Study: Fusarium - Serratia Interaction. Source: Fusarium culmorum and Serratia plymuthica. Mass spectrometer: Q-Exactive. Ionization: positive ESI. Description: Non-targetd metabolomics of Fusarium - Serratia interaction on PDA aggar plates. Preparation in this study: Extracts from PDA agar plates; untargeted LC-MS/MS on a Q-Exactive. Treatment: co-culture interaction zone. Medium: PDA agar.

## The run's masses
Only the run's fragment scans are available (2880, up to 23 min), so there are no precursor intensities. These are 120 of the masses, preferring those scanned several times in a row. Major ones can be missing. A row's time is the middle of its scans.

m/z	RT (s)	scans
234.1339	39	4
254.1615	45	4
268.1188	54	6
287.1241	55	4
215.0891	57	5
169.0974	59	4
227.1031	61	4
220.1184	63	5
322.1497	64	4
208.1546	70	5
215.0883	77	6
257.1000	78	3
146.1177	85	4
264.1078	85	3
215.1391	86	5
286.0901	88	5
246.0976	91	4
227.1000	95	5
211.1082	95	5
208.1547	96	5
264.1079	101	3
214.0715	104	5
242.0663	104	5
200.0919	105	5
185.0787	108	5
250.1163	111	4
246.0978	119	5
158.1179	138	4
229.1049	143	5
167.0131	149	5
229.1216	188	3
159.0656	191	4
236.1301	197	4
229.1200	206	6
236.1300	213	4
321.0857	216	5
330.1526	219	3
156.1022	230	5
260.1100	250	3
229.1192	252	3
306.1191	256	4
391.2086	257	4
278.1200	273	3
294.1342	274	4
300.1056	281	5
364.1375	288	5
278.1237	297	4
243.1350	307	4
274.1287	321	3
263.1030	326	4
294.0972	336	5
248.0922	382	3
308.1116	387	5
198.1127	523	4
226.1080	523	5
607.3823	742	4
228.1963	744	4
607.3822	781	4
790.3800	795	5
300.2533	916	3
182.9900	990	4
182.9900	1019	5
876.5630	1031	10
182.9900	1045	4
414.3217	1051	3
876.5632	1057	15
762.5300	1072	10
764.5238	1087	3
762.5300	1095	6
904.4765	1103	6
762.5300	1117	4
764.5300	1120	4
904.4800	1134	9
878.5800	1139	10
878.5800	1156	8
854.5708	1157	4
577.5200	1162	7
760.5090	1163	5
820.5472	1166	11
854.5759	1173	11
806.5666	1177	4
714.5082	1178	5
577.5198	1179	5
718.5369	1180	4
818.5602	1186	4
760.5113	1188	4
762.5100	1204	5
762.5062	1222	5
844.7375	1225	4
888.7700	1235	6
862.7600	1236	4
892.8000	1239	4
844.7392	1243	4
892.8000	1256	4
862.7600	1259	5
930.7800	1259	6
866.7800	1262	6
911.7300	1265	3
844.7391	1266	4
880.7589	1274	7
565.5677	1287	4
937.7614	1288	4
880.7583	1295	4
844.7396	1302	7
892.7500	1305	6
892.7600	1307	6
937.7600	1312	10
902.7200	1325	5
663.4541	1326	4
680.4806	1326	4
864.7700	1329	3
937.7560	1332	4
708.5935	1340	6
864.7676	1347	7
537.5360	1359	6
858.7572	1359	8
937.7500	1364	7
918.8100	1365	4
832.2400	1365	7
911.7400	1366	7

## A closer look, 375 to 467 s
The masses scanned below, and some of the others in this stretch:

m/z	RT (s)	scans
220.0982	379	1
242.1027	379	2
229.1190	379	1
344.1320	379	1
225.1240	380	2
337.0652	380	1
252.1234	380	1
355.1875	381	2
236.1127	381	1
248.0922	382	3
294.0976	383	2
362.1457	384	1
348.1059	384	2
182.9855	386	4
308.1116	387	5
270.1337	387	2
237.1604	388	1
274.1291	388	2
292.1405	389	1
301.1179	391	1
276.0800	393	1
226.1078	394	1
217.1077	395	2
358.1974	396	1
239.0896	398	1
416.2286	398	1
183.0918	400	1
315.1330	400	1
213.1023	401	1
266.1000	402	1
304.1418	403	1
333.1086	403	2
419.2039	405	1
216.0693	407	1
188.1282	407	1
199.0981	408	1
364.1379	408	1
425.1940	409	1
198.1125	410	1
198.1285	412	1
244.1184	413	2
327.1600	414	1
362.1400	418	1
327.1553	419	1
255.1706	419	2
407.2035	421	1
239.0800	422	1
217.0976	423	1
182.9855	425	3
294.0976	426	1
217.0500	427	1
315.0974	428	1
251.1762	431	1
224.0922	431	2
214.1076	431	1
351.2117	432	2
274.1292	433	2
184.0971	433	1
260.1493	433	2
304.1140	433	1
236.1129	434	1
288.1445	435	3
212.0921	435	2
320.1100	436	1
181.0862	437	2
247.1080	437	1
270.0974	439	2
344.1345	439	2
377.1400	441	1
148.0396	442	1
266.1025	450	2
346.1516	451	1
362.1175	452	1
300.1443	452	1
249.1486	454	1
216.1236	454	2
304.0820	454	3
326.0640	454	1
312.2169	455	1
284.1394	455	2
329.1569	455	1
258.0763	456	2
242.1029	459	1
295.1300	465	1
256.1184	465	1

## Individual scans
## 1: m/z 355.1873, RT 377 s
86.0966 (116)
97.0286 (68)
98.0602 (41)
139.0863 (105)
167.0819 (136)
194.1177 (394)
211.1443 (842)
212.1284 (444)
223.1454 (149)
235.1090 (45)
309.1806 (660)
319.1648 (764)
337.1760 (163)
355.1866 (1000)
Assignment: Ion C17H27N2O6+, likely [M+H]+ of C17H26N2O6; structure open. (p = 0.84).
Fragment ions: 355.1866: C17H27N2O6+ (precursor); 337.1760: C17H25N2O5+ (H2O lost); 319.1648: C17H23N2O4+ (2 H2O lost); 309.1806: C16H25N2O4+ (CH2O2 lost); 235.1090: C12H15N2O3+; 223.1454: C12H19N2O2+; 212.1284: C11H18NO3+; 211.1443: C11H19N2O2+; 194.1177: C11H16NO2+; 167.0819: C8H11N2O2+; 139.0863: C7H11N2O+; 98.0602: C5H8NO+; 97.0286: C5H5O2+; 86.0966: C5H12N+
Chance of each structure for C17H26N2O6 [M+H]+: CC(C)CC1C(=O)N2CCCC2C2(O)OC(C(=O)O)(C(C)C)C(=O)N12 0.27; other 0.73

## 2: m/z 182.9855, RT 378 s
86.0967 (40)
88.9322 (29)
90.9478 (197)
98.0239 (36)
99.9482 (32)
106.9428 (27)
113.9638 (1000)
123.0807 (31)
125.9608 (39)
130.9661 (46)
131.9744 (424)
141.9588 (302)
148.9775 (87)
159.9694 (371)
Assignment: Reads as inorganic or metal-containing ion. (p = 0.80)

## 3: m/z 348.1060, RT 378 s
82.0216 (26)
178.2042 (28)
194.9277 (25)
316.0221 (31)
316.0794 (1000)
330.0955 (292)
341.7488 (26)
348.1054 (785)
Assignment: Losses from the precursor: H2O to 330.0955, CH4O to 316.0794. Candidate ion formulas, none certain: C15H19NNaO7+, score 0.64; C21H18NO2S+, score 0.16; C10H23NO10P+, score 0.13. The first would be C15H19NO7 as [M+Na]+. If C15H19NNaO7+: fragment formulas: 330.0955 C15H17NNaO6+, 316.0794 C14H15NNaO6+. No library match.

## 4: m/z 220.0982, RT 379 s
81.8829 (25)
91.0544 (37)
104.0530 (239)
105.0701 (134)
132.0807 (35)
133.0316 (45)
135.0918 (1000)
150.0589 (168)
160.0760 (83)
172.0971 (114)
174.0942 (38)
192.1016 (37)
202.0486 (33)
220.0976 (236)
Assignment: Fragments with one fitting formula: 105.0701 C8H9+. No formula scored well. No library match.

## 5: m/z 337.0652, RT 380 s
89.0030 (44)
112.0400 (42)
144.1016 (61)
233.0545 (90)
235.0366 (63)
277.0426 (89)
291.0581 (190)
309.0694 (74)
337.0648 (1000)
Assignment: Losses from the precursor: CO to 309.0694, CH2O2 to 291.0581, C2H4O2 to 277.0426. Fragments with one fitting formula: 112.0400 C5H6NO2+. Candidate ion formulas, none certain: C12H14N2NaO8+, score 0.30. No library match.

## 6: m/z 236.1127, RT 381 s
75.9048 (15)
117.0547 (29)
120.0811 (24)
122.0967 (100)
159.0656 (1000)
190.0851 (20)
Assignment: Likely triacetin, CC(=O)OCC(COC(C)=O)OC(C)=O or a close isomer (C9H14O6, [M+NH4]+). (p = 0.85).
Fragment ions: 159.0656: C7H11O4+ (C2H7NO2 lost)
Chance of each structure for C9H14O6 [M+NH4]+: triacetin, CC(=O)OCC(COC(C)=O)OC(C)=O 0.45; other 0.55

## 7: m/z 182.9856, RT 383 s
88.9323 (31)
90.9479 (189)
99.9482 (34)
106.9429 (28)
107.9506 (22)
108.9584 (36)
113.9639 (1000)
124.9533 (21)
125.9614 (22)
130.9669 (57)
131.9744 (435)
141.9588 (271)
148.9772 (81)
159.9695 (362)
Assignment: Reads as inorganic or metal-containing ion. (p = 0.80)

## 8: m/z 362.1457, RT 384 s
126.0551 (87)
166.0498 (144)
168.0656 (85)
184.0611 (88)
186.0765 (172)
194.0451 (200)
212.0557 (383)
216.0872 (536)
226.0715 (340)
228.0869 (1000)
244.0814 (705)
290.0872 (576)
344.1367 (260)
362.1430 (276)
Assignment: Ion C15H24NO9+, likely [M+H]+ of C15H23NO9; structure open. (p = 0.85).
Fragment ions: 362.1430: C15H24NO9+ (precursor); 344.1367: C15H22NO8+ (H2O lost); 290.0872: C11H16NO8+ (C4H8O lost); 244.0814: C10H14NO6+; 228.0869: C10H14NO5+; 226.0715: C10H12NO5+; 216.0872: C9H14NO5+; 212.0557: C9H10NO5+; 194.0451: C9H8NO4+; 186.0765: C8H12NO4+; 184.0611: C8H10NO4+; 168.0656: C8H10NO3+; 166.0498: C8H8NO3+; 126.0551: C6H8NO2+

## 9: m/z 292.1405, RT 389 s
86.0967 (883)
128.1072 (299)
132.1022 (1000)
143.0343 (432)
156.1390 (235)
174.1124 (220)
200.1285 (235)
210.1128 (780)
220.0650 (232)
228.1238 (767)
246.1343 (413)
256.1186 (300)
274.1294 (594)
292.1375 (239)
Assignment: Ion C12H22NO7+, likely [M+H]+ of C12H21NO7; structure open. (p = 0.81). Class: Carboxylic acids and derivatives.
Fragment ions: 292.1375: C12H22NO7+ (precursor); 274.1294: C12H20NO6+ (H2O lost); 256.1186: C12H18NO5+ (2 H2O lost); 246.1343: C11H20NO5+ (CH2O2 lost); 228.1238: C11H18NO4+ (CH2O2 + H2O lost); 210.1128: C11H16NO3+; 200.1285: C10H18NO3+ (C2H4O4 lost); 174.1124: C8H16NO3+; 156.1390: C9H18NO+; 143.0343: C6H7O4+; 132.1022: C6H14NO2+; 128.1072: C7H14NO+; 86.0967: C5H12N+
Chance of each structure for C12H21NO7 [M+H]+: CC(C)CC(N=CC1(O)OCC(O)C(O)C1O)C(=O)O 0.06; CC(C)CC(NCC1(O)OC(CO)C(=O)C1O)C(=O)O (in silico) 0.04; other 0.90

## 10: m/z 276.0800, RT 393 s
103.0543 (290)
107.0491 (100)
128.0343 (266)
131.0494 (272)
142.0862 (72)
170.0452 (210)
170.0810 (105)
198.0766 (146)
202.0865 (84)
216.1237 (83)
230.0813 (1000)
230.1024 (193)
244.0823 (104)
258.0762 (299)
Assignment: Fragments with one fitting formula: 103.0543 C8H7+. No formula scored well. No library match.

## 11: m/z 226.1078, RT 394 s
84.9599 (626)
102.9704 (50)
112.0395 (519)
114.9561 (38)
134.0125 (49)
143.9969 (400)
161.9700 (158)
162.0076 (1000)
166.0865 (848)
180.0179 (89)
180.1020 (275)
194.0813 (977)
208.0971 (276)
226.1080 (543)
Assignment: Ion C11H16NO4+, likely [M+H]+ of C11H15NO4; structure open. (p = 0.92).
Fragment ions: 226.1080: C11H16NO4+ (precursor); 208.0971: C11H14NO3+ (H2O lost); 194.0813: C10H12NO3+ (CH4O lost); 180.1020: C10H14NO2+ (CH2O2 lost); 166.0865: C9H12NO2+ (C2H4O2 lost); 112.0395: C5H6NO2+

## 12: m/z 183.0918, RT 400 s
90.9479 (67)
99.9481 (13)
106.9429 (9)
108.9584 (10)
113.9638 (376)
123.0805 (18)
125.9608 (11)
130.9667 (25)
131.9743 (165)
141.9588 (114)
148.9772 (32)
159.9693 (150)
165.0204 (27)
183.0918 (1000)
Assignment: Reads as inorganic or metal-containing ion. (p = 0.80)

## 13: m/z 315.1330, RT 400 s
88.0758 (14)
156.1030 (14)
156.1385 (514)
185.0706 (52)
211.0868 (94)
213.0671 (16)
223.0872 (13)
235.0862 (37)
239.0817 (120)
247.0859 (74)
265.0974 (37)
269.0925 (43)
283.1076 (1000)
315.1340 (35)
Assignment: Ion formula probably C17H19N2O4+. This scan alone may not settle the call. (p = 0.69).
Fragment ions: 315.1340: C17H19N2O4+ (precursor); 283.1076: C16H15N2O3+ (CH4O lost); 269.0925: C15H13N2O3+ (C2H6O lost); 247.0859: C16H11N2O+; 239.0817: C14H11N2O2+ (C3H8O2 lost); 211.0868: C13H11N2O+; 185.0706: C11H9N2O+

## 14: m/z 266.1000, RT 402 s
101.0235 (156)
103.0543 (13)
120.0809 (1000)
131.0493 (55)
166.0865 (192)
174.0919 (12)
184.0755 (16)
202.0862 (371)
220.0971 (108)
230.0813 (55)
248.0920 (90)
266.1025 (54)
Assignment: Tentatively N-succinyl-phenylalanine, O=C(O)CCC(=O)NC(Cc1ccccc1)C(=O)O (C13H15NO5, [M+H]+). (p = 0.65). Class: Carboxylic acids and derivatives.
Fragment ions: 266.1025: C13H16NO5+ (precursor); 248.0920: C13H14NO4+ (H2O lost); 230.0813: C13H12NO3+ (2 H2O lost); 220.0971: C12H14NO3+ (CH2O2 lost); 202.0862: C12H12NO2+ (CH2O2 + H2O lost); 166.0865: C9H12NO2+; 131.0493: C9H7O+; 120.0809: C8H10N+; 101.0235: C4H5O3+
Chance of each structure for C13H15NO5 [M+H]+: N-succinyl-phenylalanine, O=C(O)CCC(=O)NC(Cc1ccccc1)C(=O)O 0.65; other 0.35

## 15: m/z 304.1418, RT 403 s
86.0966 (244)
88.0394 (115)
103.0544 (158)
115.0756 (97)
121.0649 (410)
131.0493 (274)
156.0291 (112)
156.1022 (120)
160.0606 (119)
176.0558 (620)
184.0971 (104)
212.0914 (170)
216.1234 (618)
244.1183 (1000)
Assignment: Fragments with one fitting formula: 103.0544 C8H7+, 88.0394 C3H6NO2+, 86.0966 C5H12N+. No formula scored well. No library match.

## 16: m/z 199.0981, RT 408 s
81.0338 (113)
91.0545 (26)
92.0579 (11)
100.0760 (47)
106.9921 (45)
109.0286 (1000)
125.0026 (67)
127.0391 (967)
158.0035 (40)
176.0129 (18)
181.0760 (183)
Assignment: Ion formula probably C10H15O4+. (p = 0.72).
Fragment ions: 127.0391: C6H7O3+ (C4H8O lost); 109.0286: C6H5O2+ (C4H10O2 lost); 81.0338: C5H5O+

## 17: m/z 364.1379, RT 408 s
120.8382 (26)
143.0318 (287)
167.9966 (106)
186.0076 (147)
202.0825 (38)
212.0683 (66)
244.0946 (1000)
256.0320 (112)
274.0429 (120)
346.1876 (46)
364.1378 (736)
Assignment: Ion C16H23NNaO7+, likely [M+Na]+ of C16H23NO7; structure open. This scan alone may not settle the call. (p = 0.85).
Fragment ions: 364.1378: C16H23NNaO7+ (precursor); 244.0946: C12H15NNaO3+; 212.0683: C11H11NNaO2+; 143.0318: C4H8NaO4+
Chance of each structure for C16H23NO7 [M+Na]+: COc1cc(C=CCNC(C=O)C(O)C(O)C(O)CO)ccc1O 0.26; COC(=O)C(Cc1ccccc1)NC(C=O)C(O)C(O)C(O)CO (in silico) 0.08; other 0.66

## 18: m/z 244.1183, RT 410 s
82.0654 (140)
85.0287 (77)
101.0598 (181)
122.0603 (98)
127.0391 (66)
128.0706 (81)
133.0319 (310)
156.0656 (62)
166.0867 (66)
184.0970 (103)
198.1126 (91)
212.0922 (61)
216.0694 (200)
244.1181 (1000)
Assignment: Ion formula probably C11H18NO5+. This scan alone may not settle the call. (p = 0.80).
Fragment ions: 244.1181: C11H18NO5+ (precursor); 212.0922: C10H14NO4+ (CH4O lost); 198.1126: C10H16NO3+ (CH2O2 lost); 184.0970: C9H14NO3+ (C2H4O2 lost); 166.0867: C9H12NO2+ (C2H6O3 lost); 156.0656: C7H10NO3+ (C4H8O2 lost); 128.0706: C6H10NO2+; 127.0391: C6H7O3+; 122.0603: C7H8NO+; 101.0598: C5H9O2+; 85.0287: C4H5O2+; 82.0654: C5H8N+

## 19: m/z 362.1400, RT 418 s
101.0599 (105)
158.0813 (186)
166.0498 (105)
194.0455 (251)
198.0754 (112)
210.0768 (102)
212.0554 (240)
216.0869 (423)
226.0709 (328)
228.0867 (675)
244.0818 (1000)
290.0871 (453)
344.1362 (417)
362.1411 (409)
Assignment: No formula scored well. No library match.

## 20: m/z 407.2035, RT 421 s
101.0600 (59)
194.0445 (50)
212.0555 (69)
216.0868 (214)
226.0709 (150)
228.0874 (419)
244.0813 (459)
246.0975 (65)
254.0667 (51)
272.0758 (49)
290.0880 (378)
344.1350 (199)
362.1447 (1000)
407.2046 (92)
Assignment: Losses from the precursor: C2H7N to 362.1447. No formula scored well. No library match.

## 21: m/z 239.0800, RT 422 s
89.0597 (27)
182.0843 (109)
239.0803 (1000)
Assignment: Tentatively N-Acetyl-beta-oxotryptamine, CC(=O)NCC(=O)c1c[nH]c2ccccc12 (C12H12N2O2, [M+Na]+). Another ion of the same compound would help confirm this. (p = 0.65).
Fragment ions: 239.0803: C12H12N2NaO2+ (precursor); 182.0843: C12H10N2+•

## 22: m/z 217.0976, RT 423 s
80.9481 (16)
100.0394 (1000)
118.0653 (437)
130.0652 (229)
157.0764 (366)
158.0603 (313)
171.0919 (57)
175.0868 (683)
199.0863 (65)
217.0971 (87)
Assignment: Elutes with scan 21, and the two masses fit one molecule, C12H12N2O2, as [M+Na]+ there and [M+H]+ here. Likely N-Acetyl-beta-oxotryptamine, CC(=O)NCC(=O)c1c[nH]c2ccccc12 (C12H12N2O2, [M+H]+). (p = 0.70). Class: Indoles and derivatives.
Fragment ions: 217.0971: C12H13N2O2+ (precursor); 199.0863: C12H11N2O+ (H2O lost); 175.0868: C10H11N2O+ (C2H2O lost); 171.0919: C11H11N2+ (CH2O2 lost); 158.0603: C10H8NO+ (C2H5NO lost); 157.0764: C10H9N2+ (C2H4O2 lost); 130.0652: C9H8N+ indolylmethyl (quinolinium); 118.0653: C8H8N+ (C4H5NO2 lost); 100.0394: C4H6NO2+
Chance of each structure for C12H12N2O2 [M+H]+: N-Acetyl-beta-oxotryptamine, CC(=O)NCC(=O)c1c[nH]c2ccccc12 0.70; N-[(1S)-1-(1H-indol-3-yl)-2-oxoethyl]acetamide, CC(=O)NC(C=O)c1c[nH]c2ccccc12 0.04; other 0.26

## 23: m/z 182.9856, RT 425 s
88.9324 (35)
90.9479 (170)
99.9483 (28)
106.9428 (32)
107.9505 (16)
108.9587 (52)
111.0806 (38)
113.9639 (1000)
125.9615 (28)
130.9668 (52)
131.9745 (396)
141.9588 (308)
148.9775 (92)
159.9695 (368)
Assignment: Reads as inorganic or metal-containing ion. (p = 0.80)

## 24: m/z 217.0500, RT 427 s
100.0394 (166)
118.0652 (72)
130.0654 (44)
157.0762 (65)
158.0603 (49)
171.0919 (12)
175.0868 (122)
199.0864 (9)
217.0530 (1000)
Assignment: Fragments with one fitting formula: 100.0394 C4H6NO2+. No formula scored well. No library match.

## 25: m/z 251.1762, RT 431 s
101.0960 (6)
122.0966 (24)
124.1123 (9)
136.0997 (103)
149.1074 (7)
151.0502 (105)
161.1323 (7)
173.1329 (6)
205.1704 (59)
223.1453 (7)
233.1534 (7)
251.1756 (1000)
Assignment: Ion C14H23N2O2+, likely [M+H]+ of C14H22N2O2; structure open. (p = 0.88). Class: Carboxylic acids and derivatives.
Fragment ions: 251.1756: C14H23N2O2+ (precursor); 223.1453: C12H19N2O2+ (C2H4 lost); 205.1704: C13H21N2+ (CH2O2 lost); 173.1329: C13H17+ (CH6N2O2 lost); 161.1323: C12H17+ (C2H6N2O2 lost); 151.0502: C7H7N2O2+; 149.1074: C9H13N2+; 136.0997: C8H12N2+•; 124.1123: C8H14N+; 122.0966: C8H12N+; 101.0960: C6H13O+

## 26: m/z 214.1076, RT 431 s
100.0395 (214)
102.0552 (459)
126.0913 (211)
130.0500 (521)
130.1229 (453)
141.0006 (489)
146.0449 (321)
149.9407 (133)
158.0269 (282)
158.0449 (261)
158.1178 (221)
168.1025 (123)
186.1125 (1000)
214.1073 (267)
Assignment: Ion C10H16NO4+, likely [M+H]+ of C10H15NO4; structure open. (p = 0.88).
Fragment ions: 214.1073: C10H16NO4+ (precursor); 186.1125: C9H16NO3+ (CO lost); 168.1025: C9H14NO2+ (CH2O2 lost); 158.1178: C8H16NO2+ (C2O2 lost); 158.0449: C6H8NO4+ (C4H8 lost); 146.0449: C5H8NO4+ (C5H8 lost); 130.1229: C7H16NO+ (C3O3 lost); 130.0500: C5H8NO3+ (C5H8O lost); 126.0913: C7H12NO+ (C3H4O3 lost); 102.0552: C4H8NO2+; 100.0395: C4H6NO2+

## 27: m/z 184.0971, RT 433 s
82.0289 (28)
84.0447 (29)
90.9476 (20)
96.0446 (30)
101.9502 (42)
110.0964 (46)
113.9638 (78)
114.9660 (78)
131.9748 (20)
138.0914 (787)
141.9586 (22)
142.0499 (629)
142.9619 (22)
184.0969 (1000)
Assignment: Ion C9H14NO3+, likely [M+H]+ of C9H13NO3; structure open. (p = 0.71).
Fragment ions: 184.0969: C9H14NO3+ (precursor); 142.0499: C6H8NO3+ (C3H6 lost); 138.0914: C8H12NO+ (CH2O2 lost); 110.0964: C7H12N+ (C2H2O3 lost)
Chance of each structure for C9H13NO3 [M+H]+: 1-but-3-enyl-5-oxopyrrolidine-2-carboxylic acid, C=CCCN1C(=O)CCC1C(=O)O 0.05; 2-(furan-2-ylamino)-3-methylbutanoic acid, CC(C)C(Nc1ccco1)C(=O)O 0.05; other 0.90

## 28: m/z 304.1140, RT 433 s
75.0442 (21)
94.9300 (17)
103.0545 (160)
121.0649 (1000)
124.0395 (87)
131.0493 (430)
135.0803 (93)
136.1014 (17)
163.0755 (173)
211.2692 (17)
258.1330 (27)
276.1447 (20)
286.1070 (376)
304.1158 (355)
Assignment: Fragments with one fitting formula: 103.0545 C8H7+. Candidate ion formulas, none certain: C14H19NNaO5+, score 0.29. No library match.

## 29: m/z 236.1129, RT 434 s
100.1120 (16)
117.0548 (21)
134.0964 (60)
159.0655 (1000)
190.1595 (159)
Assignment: [M+NH4]+ of C9H14O6; a weak lead is triacetin, CC(=O)OCC(COC(C)=O)OC(C)=O or something close to it. (p = 0.52).
Fragment ions: 159.0655: C7H11O4+ (C2H7NO2 lost)
Chance of each structure for C9H14O6 [M+NH4]+: triacetin, CC(=O)OCC(COC(C)=O)OC(C)=O 0.48; other 0.52

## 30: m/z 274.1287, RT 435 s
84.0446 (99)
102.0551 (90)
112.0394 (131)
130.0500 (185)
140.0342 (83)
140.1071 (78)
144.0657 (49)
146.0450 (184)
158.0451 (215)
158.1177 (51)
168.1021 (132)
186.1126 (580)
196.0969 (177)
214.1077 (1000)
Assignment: Ion C12H20NO6+, likely [M+H]+ of C12H19NO6; structure open. (p = 0.89). Class: Carboxylic acids and derivatives.
Fragment ions: 214.1077: C10H16NO4+ (C2H4O2 lost); 196.0969: C10H14NO3+ (C2H6O3 lost); 186.1126: C9H16NO3+ (C3H4O3 lost); 168.1021: C9H14NO2+; 158.1177: C8H16NO2+; 158.0451: C6H8NO4+; 146.0450: C5H8NO4+; 144.0657: C6H10NO3+; 140.1071: C8H14NO+; 140.0342: C6H6NO3+; 130.0500: C5H8NO3+; 112.0394: C5H6NO2+; 102.0551: C4H8NO2+; 84.0446: C4H6NO+

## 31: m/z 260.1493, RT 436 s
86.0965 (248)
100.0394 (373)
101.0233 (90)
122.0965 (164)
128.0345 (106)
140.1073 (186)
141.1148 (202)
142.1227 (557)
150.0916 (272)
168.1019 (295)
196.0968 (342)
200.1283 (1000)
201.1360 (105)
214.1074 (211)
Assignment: Ion C12H22NO5+, likely [M+H]+ of C12H21NO5; structure open. (p = 0.90). Class: Carboxylic acids and derivatives.
Fragment ions: 214.1074: C10H16NO4+ (C2H6O lost); 200.1283: C10H18NO3+ (C2H4O2 lost); 196.0968: C10H14NO3+; 168.1019: C9H14NO2+ (C3H8O3 lost); 150.0916: C9H12NO+; 142.1227: C8H16NO+; 140.1073: C8H14NO+; 128.0345: C5H6NO3+; 122.0965: C8H12N+; 101.0233: C4H5O3+; 100.0394: C4H6NO2+; 86.0965: C5H12N+

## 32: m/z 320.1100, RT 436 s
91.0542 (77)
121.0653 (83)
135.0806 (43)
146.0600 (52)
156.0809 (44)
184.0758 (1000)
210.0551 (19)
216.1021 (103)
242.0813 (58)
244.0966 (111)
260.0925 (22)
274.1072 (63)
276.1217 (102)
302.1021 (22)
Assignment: Losses from the precursor: CO2 to 276.1217. Fragments with one fitting formula: 91.0542 C7H7+. Candidate ion formulas, none certain: C14H19NNaO6+, score 0.24. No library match.

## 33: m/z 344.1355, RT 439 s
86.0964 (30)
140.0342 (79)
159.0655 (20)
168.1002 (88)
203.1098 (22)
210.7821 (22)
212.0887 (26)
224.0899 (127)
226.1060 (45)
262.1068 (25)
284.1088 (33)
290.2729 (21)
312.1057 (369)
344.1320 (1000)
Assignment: Fragments with one fitting formula: 140.0342 C6H6NO3+, 86.0964 C5H12N+. No formula scored well. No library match.

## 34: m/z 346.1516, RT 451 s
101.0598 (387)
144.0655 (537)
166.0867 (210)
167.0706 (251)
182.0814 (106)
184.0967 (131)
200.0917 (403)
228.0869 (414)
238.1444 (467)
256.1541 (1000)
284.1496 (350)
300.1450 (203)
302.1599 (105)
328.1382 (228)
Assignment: Ion C15H24NO8+, likely [M+H]+ of C15H23NO8; structure open. (p = 0.79).
Fragment ions: 328.1382: C15H22NO7+ (H2O lost); 302.1599: C14H24NO6+ (CO2 lost); 300.1450: C14H22NO6+ (CH2O2 lost); 284.1496: C14H22NO5+ (CH2O3 lost); 256.1541: C13H22NO4+ (C2H2O4 lost); 238.1444: C13H20NO3+; 228.0869: C10H14NO5+; 200.0917: C9H14NO4+; 184.0967: C9H14NO3+; 182.0814: C9H12NO3+; 167.0706: C9H11O3+; 166.0867: C9H12NO2+; 144.0655: C6H10NO3+; 101.0598: C5H9O2+

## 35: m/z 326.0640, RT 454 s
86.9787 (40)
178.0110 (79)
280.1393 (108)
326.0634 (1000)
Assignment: The ion is C15H13NNaO6+. Another ion of the same compound would help confirm this.

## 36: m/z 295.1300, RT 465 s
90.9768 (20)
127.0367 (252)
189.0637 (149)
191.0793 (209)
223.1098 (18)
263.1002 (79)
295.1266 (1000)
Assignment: No formula scored well. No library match.

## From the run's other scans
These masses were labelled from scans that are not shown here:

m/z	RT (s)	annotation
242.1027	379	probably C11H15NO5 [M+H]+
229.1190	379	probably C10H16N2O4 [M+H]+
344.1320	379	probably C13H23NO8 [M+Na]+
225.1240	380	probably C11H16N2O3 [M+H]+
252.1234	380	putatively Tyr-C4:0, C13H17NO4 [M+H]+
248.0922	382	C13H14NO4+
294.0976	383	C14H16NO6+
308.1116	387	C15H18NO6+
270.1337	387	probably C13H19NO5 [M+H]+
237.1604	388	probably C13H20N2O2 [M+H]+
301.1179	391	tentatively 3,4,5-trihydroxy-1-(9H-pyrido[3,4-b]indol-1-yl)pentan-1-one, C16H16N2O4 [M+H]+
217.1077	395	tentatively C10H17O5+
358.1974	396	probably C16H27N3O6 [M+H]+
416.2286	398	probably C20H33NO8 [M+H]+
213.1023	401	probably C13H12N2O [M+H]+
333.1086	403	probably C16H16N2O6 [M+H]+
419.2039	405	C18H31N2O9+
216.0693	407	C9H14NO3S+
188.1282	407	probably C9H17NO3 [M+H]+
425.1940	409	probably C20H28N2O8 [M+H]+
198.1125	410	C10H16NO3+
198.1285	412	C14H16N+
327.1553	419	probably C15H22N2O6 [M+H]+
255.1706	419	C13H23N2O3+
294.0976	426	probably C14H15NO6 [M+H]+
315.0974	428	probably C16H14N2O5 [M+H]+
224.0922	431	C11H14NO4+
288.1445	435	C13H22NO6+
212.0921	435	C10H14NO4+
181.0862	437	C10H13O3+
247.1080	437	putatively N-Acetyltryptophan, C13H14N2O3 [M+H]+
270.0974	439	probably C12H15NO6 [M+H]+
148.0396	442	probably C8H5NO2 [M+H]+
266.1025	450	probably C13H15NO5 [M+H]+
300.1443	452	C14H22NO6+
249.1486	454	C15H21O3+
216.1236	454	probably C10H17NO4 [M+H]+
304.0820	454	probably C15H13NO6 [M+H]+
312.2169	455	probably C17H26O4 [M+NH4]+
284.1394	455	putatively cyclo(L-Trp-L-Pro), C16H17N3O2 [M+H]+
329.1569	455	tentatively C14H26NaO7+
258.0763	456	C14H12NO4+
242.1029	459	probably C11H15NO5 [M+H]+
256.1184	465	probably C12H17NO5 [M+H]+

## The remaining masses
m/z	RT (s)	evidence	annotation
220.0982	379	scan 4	unassigned
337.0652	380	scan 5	unassigned
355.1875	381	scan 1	probably C17H26N2O6 [M+H]+
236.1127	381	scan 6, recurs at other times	likely triacetin or an isomer, C9H14O6 [M+NH4]+ (perhaps background, or a peak's tail)
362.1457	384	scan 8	probably C15H23NO9 [M+H]+
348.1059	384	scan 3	unassigned
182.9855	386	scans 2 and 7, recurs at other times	probably an inorganic or metal-containing ion (perhaps background, or a peak's tail)
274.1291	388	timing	probably [M+H-H2O]+ of the molecule that gives 292.1405 (C12H21NO7)
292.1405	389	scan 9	probably C12H21NO7 [M+H]+
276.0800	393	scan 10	unassigned
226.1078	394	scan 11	probably C11H15NO4 [M+H]+
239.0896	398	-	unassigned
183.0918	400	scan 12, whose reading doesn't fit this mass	unassigned
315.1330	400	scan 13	tentatively C17H19N2O4+
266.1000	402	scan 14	tentatively N-succinyl-phenylalanine, C13H15NO5 [M+H]+
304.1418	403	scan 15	unassigned
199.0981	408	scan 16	tentatively C10H15O4+
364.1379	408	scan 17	probably C16H23NO7 [M+Na]+
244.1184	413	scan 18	tentatively C11H18NO5+
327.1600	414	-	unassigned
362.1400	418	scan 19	unassigned
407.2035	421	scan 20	unassigned
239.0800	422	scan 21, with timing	probably [M+Na]+ of the molecule that gives 217.0976 (likely N-Acetyl-beta-oxotryptamine)
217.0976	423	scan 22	likely N-Acetyl-beta-oxotryptamine, C12H12N2O2 [M+H]+
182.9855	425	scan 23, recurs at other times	probably an inorganic or metal-containing ion (perhaps background, or a peak's tail)
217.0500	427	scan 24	unassigned
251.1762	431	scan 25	probably C14H22N2O2 [M+H]+
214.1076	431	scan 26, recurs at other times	probably C10H15NO4 [M+H]+ (perhaps background, or a peak's tail)
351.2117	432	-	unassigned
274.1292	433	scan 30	probably C12H19NO6 [M+H]+
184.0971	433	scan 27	probably C9H13NO3 [M+H]+
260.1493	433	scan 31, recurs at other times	probably C12H21NO5 [M+H]+ (perhaps background, or a peak's tail)
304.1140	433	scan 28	unassigned
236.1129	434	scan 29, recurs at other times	tentatively triacetin or an isomer, C9H14O6 [M+NH4]+ (perhaps background, or a peak's tail)
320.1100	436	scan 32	unassigned
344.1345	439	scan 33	unassigned
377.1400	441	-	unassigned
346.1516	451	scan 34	probably C15H23NO8 [M+H]+
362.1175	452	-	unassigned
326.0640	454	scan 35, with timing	probably [M+Na]+ of the molecule that gives 304.0820 (C15H13NO6)
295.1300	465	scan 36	unassigned

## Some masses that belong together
- At 389 s, 2 masses probably come from one molecule, C12H21NO7: 292.1405 [M+H]+ and 274.1291 [M+H-H2O]+.
- At 423 s, 2 masses probably come from one molecule, likely N-Acetyl-beta-oxotryptamine (C12H12N2O2): 217.0976 [M+H]+ and 239.0800 [M+Na]+.
- At 454 s, 2 masses probably come from one molecule, C15H13NO6: 304.0820 [M+H]+ and 326.0640 [M+Na]+.